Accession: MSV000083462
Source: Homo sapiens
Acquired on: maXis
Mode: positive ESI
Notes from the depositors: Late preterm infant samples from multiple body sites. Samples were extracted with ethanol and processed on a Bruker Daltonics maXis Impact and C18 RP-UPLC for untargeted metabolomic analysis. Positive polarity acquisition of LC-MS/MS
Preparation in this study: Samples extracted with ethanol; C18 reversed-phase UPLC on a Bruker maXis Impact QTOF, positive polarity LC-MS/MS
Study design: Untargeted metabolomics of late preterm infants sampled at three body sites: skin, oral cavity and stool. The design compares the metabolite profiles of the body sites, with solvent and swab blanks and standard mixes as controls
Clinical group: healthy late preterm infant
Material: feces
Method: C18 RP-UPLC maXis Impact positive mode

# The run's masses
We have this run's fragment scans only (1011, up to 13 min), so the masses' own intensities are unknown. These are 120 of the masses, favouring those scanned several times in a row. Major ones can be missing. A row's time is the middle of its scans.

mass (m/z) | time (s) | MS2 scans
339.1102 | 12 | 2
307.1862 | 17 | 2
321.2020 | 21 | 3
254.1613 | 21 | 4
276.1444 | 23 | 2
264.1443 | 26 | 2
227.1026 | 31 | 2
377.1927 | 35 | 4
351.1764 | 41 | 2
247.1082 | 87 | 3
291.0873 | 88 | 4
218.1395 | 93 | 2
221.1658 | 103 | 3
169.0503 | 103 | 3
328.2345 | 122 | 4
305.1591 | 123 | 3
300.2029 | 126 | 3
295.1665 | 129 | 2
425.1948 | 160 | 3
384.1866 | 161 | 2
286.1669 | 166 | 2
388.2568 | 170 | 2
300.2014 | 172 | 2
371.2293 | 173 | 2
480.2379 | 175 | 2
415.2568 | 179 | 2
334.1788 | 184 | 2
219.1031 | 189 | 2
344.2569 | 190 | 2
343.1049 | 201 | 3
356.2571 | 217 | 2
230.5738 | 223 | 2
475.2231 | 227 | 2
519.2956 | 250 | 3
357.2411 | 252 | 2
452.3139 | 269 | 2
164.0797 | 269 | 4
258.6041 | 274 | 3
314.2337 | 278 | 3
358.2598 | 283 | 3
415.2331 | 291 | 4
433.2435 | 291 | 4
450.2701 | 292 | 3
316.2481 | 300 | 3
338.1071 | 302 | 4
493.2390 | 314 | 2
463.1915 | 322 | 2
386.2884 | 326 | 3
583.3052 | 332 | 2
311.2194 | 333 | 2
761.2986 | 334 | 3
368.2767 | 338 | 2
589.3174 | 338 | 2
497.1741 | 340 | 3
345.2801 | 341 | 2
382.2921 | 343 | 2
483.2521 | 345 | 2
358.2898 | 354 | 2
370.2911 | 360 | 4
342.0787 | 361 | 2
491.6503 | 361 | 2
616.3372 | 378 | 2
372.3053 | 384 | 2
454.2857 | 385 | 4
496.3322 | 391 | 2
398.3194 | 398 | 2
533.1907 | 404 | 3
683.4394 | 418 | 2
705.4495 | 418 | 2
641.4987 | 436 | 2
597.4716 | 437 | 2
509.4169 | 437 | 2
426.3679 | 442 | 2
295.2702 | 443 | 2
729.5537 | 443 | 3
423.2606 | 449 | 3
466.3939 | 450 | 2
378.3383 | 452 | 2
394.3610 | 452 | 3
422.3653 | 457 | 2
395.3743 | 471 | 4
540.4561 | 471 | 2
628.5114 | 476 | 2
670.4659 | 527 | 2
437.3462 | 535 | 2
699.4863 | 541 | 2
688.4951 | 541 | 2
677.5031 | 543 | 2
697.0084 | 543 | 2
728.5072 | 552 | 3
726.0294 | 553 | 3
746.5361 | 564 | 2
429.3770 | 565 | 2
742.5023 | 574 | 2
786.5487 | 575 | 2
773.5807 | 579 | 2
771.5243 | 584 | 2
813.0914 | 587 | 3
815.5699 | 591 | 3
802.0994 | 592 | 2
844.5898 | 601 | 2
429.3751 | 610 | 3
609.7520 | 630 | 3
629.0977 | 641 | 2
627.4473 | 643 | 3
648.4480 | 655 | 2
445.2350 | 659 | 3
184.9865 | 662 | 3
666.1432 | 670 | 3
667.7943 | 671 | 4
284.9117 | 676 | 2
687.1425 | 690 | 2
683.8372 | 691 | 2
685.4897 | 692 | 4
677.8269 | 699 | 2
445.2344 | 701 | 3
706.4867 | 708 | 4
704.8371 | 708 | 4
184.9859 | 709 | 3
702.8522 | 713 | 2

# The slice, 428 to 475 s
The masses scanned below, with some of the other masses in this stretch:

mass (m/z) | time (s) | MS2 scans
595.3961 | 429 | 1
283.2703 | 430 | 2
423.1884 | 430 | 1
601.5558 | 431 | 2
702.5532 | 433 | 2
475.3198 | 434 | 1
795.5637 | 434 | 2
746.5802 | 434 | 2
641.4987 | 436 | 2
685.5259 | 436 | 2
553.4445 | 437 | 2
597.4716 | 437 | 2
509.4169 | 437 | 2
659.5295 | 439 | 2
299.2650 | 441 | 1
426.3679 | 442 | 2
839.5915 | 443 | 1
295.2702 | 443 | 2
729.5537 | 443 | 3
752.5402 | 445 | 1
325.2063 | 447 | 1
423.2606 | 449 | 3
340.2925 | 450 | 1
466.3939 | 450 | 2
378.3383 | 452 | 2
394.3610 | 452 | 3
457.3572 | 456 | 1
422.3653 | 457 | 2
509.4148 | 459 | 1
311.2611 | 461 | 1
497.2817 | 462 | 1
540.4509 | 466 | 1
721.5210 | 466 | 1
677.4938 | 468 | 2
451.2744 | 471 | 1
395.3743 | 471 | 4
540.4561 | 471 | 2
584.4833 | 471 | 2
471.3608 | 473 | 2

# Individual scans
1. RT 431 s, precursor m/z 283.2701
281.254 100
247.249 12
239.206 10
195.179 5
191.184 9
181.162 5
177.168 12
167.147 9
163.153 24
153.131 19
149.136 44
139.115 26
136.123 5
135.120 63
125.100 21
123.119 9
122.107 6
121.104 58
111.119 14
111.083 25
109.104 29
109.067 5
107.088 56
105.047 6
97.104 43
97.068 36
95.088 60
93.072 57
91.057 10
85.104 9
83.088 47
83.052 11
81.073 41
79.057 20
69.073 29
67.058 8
Losses from the precursor: 2 H2O to 247.249. Formula: undetermined. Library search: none.

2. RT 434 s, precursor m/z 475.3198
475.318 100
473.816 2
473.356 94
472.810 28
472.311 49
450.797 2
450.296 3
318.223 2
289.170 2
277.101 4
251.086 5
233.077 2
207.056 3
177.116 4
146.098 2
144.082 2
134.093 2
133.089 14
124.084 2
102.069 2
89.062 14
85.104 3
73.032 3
Best ion formula, uncertain: C27H43N2O5+. The call may need more than this one scan.

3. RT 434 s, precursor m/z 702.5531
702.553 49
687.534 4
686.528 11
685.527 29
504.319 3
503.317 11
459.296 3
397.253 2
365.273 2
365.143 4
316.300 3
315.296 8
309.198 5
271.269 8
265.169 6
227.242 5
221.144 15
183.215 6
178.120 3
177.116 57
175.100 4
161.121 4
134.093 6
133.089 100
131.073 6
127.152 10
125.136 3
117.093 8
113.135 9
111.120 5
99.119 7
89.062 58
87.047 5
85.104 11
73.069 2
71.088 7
Losses from the precursor: NH3 to 685.527. By mass alone: 117.093 C6H13O2+. Formula: undetermined. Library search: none.

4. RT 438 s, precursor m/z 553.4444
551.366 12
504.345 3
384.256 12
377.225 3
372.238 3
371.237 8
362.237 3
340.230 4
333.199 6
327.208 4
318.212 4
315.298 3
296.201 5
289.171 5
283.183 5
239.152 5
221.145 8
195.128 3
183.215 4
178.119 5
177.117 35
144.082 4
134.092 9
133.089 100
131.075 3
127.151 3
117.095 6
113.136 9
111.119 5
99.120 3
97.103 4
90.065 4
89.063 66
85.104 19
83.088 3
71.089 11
Best ion formula, uncertain: C28H61N2O8+. Another ion of the same compound would help confirm this.
Fragment ions:
384.256: C17H38NO8+ (loss of C11H23N)
371.237: C15H35N2O8+ (loss of C13H26)
296.201: C20H26NO+
239.152: C10H23O6+
111.119: C8H15+
97.103: C7H13+

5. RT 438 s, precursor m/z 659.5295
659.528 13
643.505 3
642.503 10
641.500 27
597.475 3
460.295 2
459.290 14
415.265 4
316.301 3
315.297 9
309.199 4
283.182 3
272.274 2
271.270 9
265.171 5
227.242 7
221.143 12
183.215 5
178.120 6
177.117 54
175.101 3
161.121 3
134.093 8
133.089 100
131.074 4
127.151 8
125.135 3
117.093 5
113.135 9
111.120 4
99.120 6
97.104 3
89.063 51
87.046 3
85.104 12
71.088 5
Best ion formula, uncertain: C39H72NaO6+. The call may need more than this one scan. Much of the strong signal is not assigned to this ion.

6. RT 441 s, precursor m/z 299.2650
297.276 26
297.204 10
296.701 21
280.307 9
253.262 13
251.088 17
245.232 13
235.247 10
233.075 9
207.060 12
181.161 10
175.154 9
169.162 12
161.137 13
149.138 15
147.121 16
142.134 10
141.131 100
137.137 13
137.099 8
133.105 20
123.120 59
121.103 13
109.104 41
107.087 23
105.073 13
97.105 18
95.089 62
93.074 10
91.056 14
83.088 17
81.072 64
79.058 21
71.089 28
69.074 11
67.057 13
Losses from the precursor: 3 H2O to 245.232. By mass alone: 83.088 C6H11+. Formula: undetermined. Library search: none.

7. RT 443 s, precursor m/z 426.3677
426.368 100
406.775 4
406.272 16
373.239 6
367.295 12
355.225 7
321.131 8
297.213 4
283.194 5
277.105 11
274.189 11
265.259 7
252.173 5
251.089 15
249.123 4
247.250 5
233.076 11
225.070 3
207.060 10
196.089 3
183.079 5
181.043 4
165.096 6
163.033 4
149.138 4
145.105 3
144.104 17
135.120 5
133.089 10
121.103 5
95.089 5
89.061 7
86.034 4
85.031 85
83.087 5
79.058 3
Losses from the precursor: C3H9N to 367.295. By mass alone: 144.104 C7H14NO2+, 121.103 C9H13+, 89.061 C4H9O2+, 83.087 C6H11+. Formula: undetermined. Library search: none.

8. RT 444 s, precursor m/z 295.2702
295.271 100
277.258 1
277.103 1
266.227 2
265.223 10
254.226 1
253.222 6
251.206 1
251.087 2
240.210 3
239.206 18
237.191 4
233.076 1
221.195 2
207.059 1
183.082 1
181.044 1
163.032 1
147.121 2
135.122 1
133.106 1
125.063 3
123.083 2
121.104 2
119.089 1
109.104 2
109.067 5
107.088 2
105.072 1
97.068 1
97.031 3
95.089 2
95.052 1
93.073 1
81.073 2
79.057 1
Losses from the precursor: C3H6 to 253.222, C4H8 to 239.206. Formula: undetermined. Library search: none.

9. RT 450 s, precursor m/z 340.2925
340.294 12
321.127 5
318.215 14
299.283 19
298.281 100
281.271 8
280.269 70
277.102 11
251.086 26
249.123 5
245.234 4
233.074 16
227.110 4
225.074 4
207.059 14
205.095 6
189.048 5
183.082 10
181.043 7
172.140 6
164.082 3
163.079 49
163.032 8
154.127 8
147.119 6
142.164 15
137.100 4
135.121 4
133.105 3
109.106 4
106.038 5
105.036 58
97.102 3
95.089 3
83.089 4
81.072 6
Losses from the precursor: C2H2O to 298.281, C2H4O2 to 280.269. Formula: undetermined. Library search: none.

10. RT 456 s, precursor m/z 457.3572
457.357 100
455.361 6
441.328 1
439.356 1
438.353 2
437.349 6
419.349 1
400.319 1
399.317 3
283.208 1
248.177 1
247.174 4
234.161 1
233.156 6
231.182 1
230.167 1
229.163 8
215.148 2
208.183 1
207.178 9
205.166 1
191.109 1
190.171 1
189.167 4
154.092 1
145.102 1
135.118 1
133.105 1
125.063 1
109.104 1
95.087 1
Losses from the precursor: HF to 437.349. By mass alone: 95.087 C7H11+. Formula: undetermined. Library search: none.

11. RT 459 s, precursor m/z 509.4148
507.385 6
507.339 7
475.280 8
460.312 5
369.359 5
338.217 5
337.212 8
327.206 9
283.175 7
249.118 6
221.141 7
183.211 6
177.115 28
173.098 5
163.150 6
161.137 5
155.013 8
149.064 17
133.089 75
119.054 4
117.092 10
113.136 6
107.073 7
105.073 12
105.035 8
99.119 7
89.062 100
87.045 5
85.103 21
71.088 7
By mass alone: 163.150 C12H19+, 89.062 C4H9O2+, 85.103 C6H13+. Often a marker: 89.062 (polyethylene glycol unit); isomers are possible. Formula: undetermined. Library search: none.

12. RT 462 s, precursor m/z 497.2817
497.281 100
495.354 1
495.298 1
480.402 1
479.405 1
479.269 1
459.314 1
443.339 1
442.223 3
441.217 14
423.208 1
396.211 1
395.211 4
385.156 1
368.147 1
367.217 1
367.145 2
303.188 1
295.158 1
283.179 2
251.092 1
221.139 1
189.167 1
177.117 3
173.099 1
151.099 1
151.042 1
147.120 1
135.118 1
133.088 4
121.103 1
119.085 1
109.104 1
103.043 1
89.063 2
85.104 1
Losses from the precursor: C4H8 to 441.217. By mass alone: 121.103 C9H13+. Formula: undetermined. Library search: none.

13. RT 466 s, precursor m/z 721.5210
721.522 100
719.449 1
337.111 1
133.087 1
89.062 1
Best ion formula, uncertain: C40H74NaO9+. Another ion of the same compound would help confirm this.

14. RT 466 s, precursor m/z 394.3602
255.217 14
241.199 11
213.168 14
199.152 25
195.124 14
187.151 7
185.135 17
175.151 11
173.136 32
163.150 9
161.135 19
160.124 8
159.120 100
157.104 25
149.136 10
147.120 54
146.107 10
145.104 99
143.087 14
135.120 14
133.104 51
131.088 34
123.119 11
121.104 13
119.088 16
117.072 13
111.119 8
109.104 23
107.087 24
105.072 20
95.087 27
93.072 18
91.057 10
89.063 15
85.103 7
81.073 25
By mass alone: 163.150 C12H19+, 123.119 C9H15+, 121.104 C9H13+, 111.119 C8H15+, 107.087 C8H11+, 95.087 C7H11+, 93.072 C7H9+, 85.103 C6H13+. Formula: undetermined. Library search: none.

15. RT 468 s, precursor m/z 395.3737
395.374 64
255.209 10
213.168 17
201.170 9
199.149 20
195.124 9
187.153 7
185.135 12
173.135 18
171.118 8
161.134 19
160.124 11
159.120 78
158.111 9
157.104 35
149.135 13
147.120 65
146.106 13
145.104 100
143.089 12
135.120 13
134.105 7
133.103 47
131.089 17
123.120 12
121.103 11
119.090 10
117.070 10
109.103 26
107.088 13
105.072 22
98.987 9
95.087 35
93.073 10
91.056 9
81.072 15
Best ion formula, uncertain: C29H47+. A better scan would help confirm this. Much of the strong signal is not assigned to this ion.

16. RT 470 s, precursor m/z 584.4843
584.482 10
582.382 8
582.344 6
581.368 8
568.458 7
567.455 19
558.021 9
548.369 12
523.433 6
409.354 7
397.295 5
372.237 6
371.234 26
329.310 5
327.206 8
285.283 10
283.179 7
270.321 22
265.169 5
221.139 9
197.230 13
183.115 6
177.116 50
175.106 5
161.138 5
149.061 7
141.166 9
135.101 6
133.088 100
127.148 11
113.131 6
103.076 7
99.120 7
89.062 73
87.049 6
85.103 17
Losses from the precursor: NH3 to 567.455. By mass alone: 135.101 C6H15O3+, 127.148 C9H19+, 89.062 C4H9O2+, 85.103 C6H13+. Often a marker: 89.062 (polyethylene glycol unit); isomers are possible. Formula: undetermined. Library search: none.

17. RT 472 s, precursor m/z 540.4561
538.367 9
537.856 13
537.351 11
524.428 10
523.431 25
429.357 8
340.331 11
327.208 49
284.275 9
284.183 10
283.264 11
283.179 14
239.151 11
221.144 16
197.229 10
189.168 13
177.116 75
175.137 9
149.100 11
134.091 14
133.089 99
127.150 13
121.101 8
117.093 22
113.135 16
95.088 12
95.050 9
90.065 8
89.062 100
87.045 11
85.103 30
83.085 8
Best ion formula, uncertain: C29H58N5O4+. The call may need more than this one scan.
Fragment ions:
340.331: C20H42N3O+
327.208: C15H27N4O4+
283.264: C18H35O2+
239.151: C11H19N4O2+
197.229: C14H29+
127.150: C9H19+
121.101: C9H13+
117.093: C6H13O2+
95.088: C7H11+
95.050: C6H7O+
87.045: C4H7O2+
85.103: C6H13+
83.085: C6H11+

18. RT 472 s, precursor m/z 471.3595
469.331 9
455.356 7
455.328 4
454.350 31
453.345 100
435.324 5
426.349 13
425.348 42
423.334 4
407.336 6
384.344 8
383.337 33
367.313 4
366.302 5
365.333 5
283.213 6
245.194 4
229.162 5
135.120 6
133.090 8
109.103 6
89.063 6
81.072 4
Best ion formula, uncertain: C29H47N2O3+. A better scan would help confirm this.

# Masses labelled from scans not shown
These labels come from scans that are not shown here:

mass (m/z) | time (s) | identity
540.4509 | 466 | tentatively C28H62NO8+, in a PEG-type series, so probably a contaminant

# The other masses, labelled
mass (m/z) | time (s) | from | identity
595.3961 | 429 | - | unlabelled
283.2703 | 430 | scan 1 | unlabelled
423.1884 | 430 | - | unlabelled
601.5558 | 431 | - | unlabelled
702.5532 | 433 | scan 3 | unlabelled
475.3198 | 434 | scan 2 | tentatively C27H43N2O5+
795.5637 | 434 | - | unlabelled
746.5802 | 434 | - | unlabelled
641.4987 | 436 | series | likely a PEG-type polymer or detergent, in a series with steps of C2H4O
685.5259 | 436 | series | likely a PEG-type polymer or detergent, in a series with steps of C2H4O
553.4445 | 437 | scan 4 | tentatively C28H61N2O8+
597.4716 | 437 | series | likely a PEG-type polymer or detergent, in a series with steps of C2H4O
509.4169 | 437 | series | likely a PEG-type polymer or detergent, in a series with steps of C2H4O
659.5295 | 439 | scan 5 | tentatively C39H72NaO6+ (the spectrum may be mixed)
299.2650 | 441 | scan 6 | unlabelled
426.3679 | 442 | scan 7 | unlabelled
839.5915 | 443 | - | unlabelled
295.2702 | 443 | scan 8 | unlabelled
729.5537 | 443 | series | likely a PEG-type polymer or detergent, in a series with steps of C2H4O
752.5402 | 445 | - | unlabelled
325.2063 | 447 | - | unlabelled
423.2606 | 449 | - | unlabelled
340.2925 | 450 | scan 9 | unlabelled
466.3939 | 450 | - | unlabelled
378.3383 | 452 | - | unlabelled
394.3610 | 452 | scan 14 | unlabelled
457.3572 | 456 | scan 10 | unlabelled
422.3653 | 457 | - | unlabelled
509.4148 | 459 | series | likely a PEG-type polymer or detergent, in a series with steps of C2H4O
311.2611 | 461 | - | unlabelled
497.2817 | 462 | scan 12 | unlabelled
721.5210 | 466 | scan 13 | tentatively C40H74NaO9+
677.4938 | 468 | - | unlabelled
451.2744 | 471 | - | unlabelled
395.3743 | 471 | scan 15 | tentatively C29H47+ (the spectrum may be mixed)
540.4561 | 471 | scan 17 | tentatively C29H58N5O4+
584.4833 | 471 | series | likely a PEG-type polymer or detergent, in a series with steps of C2H4O
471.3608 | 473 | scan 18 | tentatively C29H47N2O3+